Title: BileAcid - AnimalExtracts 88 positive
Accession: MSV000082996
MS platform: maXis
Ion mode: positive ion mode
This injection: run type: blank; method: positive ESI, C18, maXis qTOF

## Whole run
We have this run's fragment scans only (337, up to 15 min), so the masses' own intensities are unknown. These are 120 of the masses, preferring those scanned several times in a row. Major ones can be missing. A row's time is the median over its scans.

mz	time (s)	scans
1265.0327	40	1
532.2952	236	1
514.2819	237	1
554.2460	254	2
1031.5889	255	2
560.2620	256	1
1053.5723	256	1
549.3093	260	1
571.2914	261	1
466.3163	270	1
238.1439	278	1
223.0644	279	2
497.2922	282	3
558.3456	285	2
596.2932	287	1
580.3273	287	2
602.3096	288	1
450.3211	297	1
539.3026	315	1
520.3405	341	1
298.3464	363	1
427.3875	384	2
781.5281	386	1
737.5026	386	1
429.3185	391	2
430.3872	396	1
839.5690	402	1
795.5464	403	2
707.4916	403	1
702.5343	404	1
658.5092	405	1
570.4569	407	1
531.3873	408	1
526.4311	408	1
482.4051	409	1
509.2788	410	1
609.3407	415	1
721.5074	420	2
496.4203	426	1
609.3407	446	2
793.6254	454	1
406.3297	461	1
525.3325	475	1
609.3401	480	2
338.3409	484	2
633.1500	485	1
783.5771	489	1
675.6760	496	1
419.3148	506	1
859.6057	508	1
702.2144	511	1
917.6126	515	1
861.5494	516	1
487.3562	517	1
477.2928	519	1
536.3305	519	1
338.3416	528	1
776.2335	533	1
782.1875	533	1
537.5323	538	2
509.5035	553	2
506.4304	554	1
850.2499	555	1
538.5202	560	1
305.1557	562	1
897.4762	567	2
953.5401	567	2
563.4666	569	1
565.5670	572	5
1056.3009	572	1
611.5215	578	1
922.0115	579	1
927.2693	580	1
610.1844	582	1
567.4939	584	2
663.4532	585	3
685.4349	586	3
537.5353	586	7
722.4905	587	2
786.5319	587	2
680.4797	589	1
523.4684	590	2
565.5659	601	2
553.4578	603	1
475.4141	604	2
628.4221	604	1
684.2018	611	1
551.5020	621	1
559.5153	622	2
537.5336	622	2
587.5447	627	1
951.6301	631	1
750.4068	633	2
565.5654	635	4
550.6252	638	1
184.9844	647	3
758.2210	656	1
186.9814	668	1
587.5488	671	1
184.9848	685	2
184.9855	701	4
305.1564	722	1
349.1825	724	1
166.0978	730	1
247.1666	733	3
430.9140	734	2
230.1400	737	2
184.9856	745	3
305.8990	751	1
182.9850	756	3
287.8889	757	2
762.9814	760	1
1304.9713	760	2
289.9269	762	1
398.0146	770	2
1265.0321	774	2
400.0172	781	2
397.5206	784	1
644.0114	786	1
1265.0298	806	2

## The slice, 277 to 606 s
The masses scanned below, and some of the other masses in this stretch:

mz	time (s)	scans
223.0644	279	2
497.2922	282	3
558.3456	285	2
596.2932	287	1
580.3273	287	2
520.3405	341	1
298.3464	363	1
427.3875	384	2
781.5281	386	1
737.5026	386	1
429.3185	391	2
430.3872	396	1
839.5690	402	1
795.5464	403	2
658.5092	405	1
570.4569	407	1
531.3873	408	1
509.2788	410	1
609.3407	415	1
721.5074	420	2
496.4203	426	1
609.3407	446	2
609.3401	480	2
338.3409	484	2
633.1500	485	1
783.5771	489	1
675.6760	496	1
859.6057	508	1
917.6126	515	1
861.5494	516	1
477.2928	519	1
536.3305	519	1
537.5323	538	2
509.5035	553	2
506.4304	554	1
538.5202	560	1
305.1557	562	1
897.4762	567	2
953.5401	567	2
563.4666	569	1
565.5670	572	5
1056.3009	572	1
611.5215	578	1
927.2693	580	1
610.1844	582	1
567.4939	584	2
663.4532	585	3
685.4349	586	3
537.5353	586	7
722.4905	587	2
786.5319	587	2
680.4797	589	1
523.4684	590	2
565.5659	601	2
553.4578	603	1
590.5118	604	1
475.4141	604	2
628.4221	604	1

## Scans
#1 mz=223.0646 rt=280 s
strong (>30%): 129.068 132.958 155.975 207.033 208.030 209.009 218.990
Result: Likely siloxane background ion. This scan alone may not settle the call.

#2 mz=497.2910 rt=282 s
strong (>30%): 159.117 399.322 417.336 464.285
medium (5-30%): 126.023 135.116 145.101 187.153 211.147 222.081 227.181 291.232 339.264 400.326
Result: Ion formula probably C27H45O6S+. This scan alone may not settle the call.

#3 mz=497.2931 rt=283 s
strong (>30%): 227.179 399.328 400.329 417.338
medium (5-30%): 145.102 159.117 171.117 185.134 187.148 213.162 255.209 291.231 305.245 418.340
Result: Composition C27H45O6S+; not identified further. This scan alone may not settle the call.

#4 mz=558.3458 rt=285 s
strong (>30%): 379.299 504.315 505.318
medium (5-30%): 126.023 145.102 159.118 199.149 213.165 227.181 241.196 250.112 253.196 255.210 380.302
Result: Mass differences fit 3 H2O to 504.315. Assigned product ions: 504.315 C29H46NO4S+, 379.299 C27H39O+, 255.210 C19H27+, 241.196 C18H25+. Tentatively CC(CCCC(C)C1CCC2C3C(O)CC4CC(O)CCC4(C)C3CC(O)C12C)C(=O)NCCS(=O)(=O)O or a related isomer (C29H51NO7S, [M+H]+). Likely class: Steroids and steroid derivatives.
Ranked candidates for C29H51NO7S [M+H]+: CC(CCCC(C)C1CCC2C3C(O)CC4CC(O)CCC4(C)C3CC(O)C12C)C(=O)NCCS(=O)(=O)O 27%; CC(CCCC(C)C1C(O)CC2C3C(O)CC4CC(O)CCC4(C)C3CCC21C)C(=O)NCCS(=O)(=O)O (in silico) 6%; CC(CCCC(C)C1CCC2C3C(O)CC4CC(O)CC(O)C4(C)C3CCC12C)C(=O)NCCS(=O)(=O)O 5%; something else 62%

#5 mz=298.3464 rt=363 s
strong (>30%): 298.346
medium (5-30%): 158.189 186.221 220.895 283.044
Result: Composition C20H44N+; not identified further.

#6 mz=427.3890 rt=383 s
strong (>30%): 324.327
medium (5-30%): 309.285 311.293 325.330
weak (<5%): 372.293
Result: Peaks explained: 324.327 C21H42NO+, 311.293 C20H39O2+. Tentatively carboxymethyl-dimethyl-[3-(octadecanoylamino)propyl]azanium, CCCCCCCCCCCCCCCCCC(=O)NCCC[N+](C)(C)CC(=O)[O-] or a related isomer (C25H50N2O3, [M+H]+).

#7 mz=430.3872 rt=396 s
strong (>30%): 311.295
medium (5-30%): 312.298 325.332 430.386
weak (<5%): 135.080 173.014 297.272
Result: Tentatively bis(2-hydroxyethyl)-methyl-(2-octadecanoyloxyethyl)azanium, CCCCCCCCCCCCCCCCCC(=O)OCC[N+](C)(CCO)CCO or a related isomer (C25H52NO4, [M]+).

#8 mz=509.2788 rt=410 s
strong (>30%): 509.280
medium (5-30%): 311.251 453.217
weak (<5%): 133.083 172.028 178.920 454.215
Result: Mass differences fit C4H8 to 453.217. Tentatively CC(C)(C)c1cc2c(c(C(C)(C)C)c1)OP(=O)(O)Oc1c(cc(C(C)(C)C)cc1C(C)(C)C)C2 (C29H43O4P, [M+Na]+). Another ion of the same compound would help confirm this.

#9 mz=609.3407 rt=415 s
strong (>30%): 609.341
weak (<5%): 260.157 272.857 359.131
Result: Ion formula probably C34H50NaO8+. This scan alone may not settle the call.

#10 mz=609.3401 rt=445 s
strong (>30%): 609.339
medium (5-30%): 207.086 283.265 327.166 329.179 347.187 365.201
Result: Ion formula probably C34H50NaO8+. This scan alone may not settle the call.

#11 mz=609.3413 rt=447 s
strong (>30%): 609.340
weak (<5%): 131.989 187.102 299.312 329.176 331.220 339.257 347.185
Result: Ion formula probably C34H50NaO8+. This scan alone may not settle the call.

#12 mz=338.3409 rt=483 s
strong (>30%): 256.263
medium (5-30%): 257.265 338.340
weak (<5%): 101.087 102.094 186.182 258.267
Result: [M+H]+ of C22H43NO; probably N-cyclohexylhexadecanamide, CCCCCCCCCCCCCCCC(=O)NC1CCCCC1 or a near isomer. Likely class: Fatty Acyls.

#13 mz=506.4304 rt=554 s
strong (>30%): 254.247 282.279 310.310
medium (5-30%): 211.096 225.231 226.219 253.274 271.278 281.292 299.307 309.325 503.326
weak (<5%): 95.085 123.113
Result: Candidate ion formulas, none certain: C30H56N3O3+, score 0.16.

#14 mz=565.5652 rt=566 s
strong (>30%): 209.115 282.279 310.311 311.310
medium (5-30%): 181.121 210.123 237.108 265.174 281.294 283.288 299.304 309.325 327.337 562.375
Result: Assigned ions: 310.311 C20H40NO+, 282.279 C18H36NO+. [M+H]+ of C36H72N2O2; probably N-[2-(hexadecanoylamino)ethyl]octadecanamide, CCCCCCCCCCCCCCCCCC(=O)NCCNC(=O)CCCCCCCCCCCCCCC or a near isomer.

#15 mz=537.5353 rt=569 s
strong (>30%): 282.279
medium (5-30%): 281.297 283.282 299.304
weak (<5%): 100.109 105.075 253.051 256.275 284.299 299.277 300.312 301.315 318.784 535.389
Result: Tentatively N-[2-(hexadecanoylamino)ethyl]hexadecanamide, CCCCCCCCCCCCCCCC(=O)NCCNC(=O)CCCCCCCCCCCCCCC or a related isomer (C34H68N2O2, [M+H]+). Likely class: Fatty Acyls. This scan alone may not settle the call.

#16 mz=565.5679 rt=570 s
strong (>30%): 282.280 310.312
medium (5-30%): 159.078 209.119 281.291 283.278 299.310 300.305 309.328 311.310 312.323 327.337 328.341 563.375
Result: Ion formula probably C36H73N2O2+. This scan alone may not settle the call.

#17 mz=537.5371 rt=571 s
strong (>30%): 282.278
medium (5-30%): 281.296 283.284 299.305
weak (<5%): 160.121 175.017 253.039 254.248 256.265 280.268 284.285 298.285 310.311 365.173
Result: Assigned product ions: 299.305 C18H39N2O+, 282.278 C18H36NO+, 281.296 C18H37N2+. Tentatively N-[2-(hexadecanoylamino)ethyl]hexadecanamide, CCCCCCCCCCCCCCCC(=O)NCCNC(=O)CCCCCCCCCCCCCCC or a related isomer (C34H68N2O2, [M+H]+). Likely class: Fatty Acyls.

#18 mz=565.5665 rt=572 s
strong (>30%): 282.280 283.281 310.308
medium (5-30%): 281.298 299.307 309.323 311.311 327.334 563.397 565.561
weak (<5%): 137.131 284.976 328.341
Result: Composition C36H73N2O2+; not identified further. This scan alone may not settle the call.

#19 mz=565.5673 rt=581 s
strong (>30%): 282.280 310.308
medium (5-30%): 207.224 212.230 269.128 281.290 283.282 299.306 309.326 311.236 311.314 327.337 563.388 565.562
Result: [M+H]+ of C36H72N2O2; probably N-[2-(hexadecanoylamino)ethyl]octadecanamide, CCCCCCCCCCCCCCCCCC(=O)NCCNC(=O)CCCCCCCCCCCCCCC or a near isomer. Likely class: Fatty Acyls. This scan alone may not settle the call.

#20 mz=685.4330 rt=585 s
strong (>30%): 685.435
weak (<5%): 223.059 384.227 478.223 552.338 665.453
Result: Ion formula probably C42H63NaO4P+. Another ion of the same compound would help confirm this.

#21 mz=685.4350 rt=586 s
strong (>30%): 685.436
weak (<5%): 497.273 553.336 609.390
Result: Ion formula probably C42H63NaO4P+. Another ion of the same compound would help confirm this.

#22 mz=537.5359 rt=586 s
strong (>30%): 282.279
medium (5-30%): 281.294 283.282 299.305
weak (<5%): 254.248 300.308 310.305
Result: Peaks explained: 299.305 C18H39N2O+, 282.279 C18H36NO+, 281.294 C18H37N2+. Tentatively N-[2-(hexadecanoylamino)ethyl]hexadecanamide, CCCCCCCCCCCCCCCC(=O)NCCNC(=O)CCCCCCCCCCCCCCC or a related isomer (C34H68N2O2, [M+H]+). Likely class: Fatty Acyls.

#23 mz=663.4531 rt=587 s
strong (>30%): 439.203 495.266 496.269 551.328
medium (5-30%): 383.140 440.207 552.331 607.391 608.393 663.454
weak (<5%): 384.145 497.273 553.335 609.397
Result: Fragments: 607.391 C38H56O4P+, 551.328 C34H48O4P+, 495.266 C30H40O4P+, 439.203 C26H32O4P+, 383.140 C22H24O4P+. [M+H]+, C42H63O4P, CC(C)(C)c1ccc(OP(=O)(Oc2ccc(C(C)(C)C)cc2C(C)(C)C)Oc2ccc(C(C)(C)C)cc2C(C)(C)C)c(C(C)(C)C)c1, Tris(2,4-di-tert-butylphenyl)phosphate [level 2]. Class: Organic acids and derivatives / Organic phosphoric acids and derivatives.

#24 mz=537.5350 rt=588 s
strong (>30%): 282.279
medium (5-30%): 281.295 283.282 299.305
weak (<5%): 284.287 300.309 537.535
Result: Peaks explained: 299.305 C18H39N2O+, 282.279 C18H36NO+, 281.295 C18H37N2+. Tentatively N-[2-(hexadecanoylamino)ethyl]hexadecanamide, CCCCCCCCCCCCCCCC(=O)NCCNC(=O)CCCCCCCCCCCCCCC or a related isomer (C34H68N2O2, [M+H]+). Likely class: Fatty Acyls.

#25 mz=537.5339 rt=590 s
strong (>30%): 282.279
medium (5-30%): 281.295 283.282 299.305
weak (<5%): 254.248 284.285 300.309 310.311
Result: Peaks explained: 299.305 C18H39N2O+, 282.279 C18H36NO+, 281.295 C18H37N2+. Tentatively N-[2-(hexadecanoylamino)ethyl]hexadecanamide, CCCCCCCCCCCCCCCC(=O)NCCNC(=O)CCCCCCCCCCCCCCC or a related isomer (C34H68N2O2, [M+H]+). Likely class: Fatty Acyls.

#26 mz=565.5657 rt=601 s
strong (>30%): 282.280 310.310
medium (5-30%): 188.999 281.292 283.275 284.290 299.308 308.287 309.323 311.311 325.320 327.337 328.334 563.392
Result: Ion formula probably C36H73N2O2+. This scan alone may not settle the call.

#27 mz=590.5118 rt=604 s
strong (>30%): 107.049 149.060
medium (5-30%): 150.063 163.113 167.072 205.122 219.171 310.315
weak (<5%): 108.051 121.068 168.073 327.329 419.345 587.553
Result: Fragments with one fitting formula: 107.049 C7H7O+. Candidate ion formulas, none certain: C37H68NO4+, score 0.27.

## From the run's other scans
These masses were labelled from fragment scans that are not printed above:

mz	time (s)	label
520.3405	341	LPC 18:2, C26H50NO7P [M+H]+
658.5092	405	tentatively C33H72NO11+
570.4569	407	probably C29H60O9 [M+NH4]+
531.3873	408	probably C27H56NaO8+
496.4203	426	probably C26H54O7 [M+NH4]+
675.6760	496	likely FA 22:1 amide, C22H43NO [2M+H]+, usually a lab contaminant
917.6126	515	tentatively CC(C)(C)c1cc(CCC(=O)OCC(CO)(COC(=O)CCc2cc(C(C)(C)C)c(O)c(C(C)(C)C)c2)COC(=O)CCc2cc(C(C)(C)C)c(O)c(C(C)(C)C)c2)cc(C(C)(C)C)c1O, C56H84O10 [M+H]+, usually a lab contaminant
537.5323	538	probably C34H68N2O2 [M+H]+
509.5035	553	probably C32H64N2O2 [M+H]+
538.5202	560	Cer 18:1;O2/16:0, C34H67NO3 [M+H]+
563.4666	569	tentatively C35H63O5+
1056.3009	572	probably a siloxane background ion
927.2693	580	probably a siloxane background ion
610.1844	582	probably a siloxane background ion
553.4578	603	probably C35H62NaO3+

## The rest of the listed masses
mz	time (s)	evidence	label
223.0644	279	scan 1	probably a siloxane background ion
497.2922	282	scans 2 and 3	tentatively C27H45O6S+
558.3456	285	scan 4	tentatively CC(CCCC(C)C1CCC2C3C(O)CC4CC(O)CCC4(C)C3CC(O)C12C)C(=O)NCCS(=O)(=O)O or an isomer, C29H51NO7S [M+H]+
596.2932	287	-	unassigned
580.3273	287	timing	probably [M+Na]+ of the molecule that gives 558.3456 (C29H51NO7S)
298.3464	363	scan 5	probably C20H44N+
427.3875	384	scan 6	tentatively carboxymethyl-dimethyl-[3-(octadecanoylamino)propyl]azanium or an isomer, C25H50N2O3 [M+H]+, usually a lab contaminant
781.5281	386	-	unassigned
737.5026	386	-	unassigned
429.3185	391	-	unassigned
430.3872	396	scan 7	tentatively bis(2-hydroxyethyl)-methyl-(2-octadecanoyloxyethyl)azanium or an isomer, C25H52NO4 [M]+, usually a lab contaminant
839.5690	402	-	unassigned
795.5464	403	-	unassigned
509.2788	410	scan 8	tentatively CC(C)(C)c1cc2c(c(C(C)(C)C)c1)OP(=O)(O)Oc1c(cc(C(C)(C)C)cc1C(C)(C)C)C2, C29H43O4P [M+Na]+, usually a lab contaminant
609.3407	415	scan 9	tentatively C34H50NaO8+
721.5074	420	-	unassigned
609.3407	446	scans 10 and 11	tentatively C34H50NaO8+
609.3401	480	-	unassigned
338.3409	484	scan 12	likely N-cyclohexylhexadecanamide or an isomer, C22H43NO [M+H]+, usually a lab contaminant
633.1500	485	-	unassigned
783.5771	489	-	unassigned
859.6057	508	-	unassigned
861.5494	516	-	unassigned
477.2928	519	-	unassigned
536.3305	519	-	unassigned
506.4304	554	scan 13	unassigned
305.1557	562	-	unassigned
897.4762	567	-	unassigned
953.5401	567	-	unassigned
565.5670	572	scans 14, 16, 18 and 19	likely N-[2-(hexadecanoylamino)ethyl]octadecanamide or an isomer, C36H72N2O2 [M+H]+, usually a lab contaminant
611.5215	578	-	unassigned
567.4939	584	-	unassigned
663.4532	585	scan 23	putatively Tris(2,4-di-tert-butylphenyl)phosphate, C42H63O4P [M+H]+, usually a lab contaminant
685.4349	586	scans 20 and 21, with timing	probably [M+Na]+ of the molecule that gives 663.4532 (putatively Tris(2,4-di-tert-butylphenyl)phosphate), usually a lab contaminant
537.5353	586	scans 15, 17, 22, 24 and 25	tentatively N-[2-(hexadecanoylamino)ethyl]hexadecanamide or an isomer, C34H68N2O2 [M+H]+, usually a lab contaminant
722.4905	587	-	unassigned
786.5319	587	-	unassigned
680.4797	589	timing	probably [M+NH4]+ of the molecule that gives 663.4532 (putatively Tris(2,4-di-tert-butylphenyl)phosphate), usually a lab contaminant
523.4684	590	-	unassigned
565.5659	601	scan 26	tentatively C36H73N2O2+
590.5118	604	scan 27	unassigned
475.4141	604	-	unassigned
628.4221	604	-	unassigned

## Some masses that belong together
- At 285 s, 2 masses probably come from one molecule, tentatively CC(CCCC(C)C1CCC2C3C(O)CC4CC(O)CCC4(C)C3CC(O)C12C)C(=O)NCCS(=O)(=O)O or an isomer (C29H51NO7S): 558.3456 [M+H]+ and 580.3273 [M+Na]+.
- At 585 s, 3 masses probably come from one molecule, putatively Tris(2,4-di-tert-butylphenyl)phosphate (C42H63O4P), usually a lab contaminant: 663.4532 [M+H]+, 685.4349 [M+Na]+ and 680.4797 [M+NH4]+.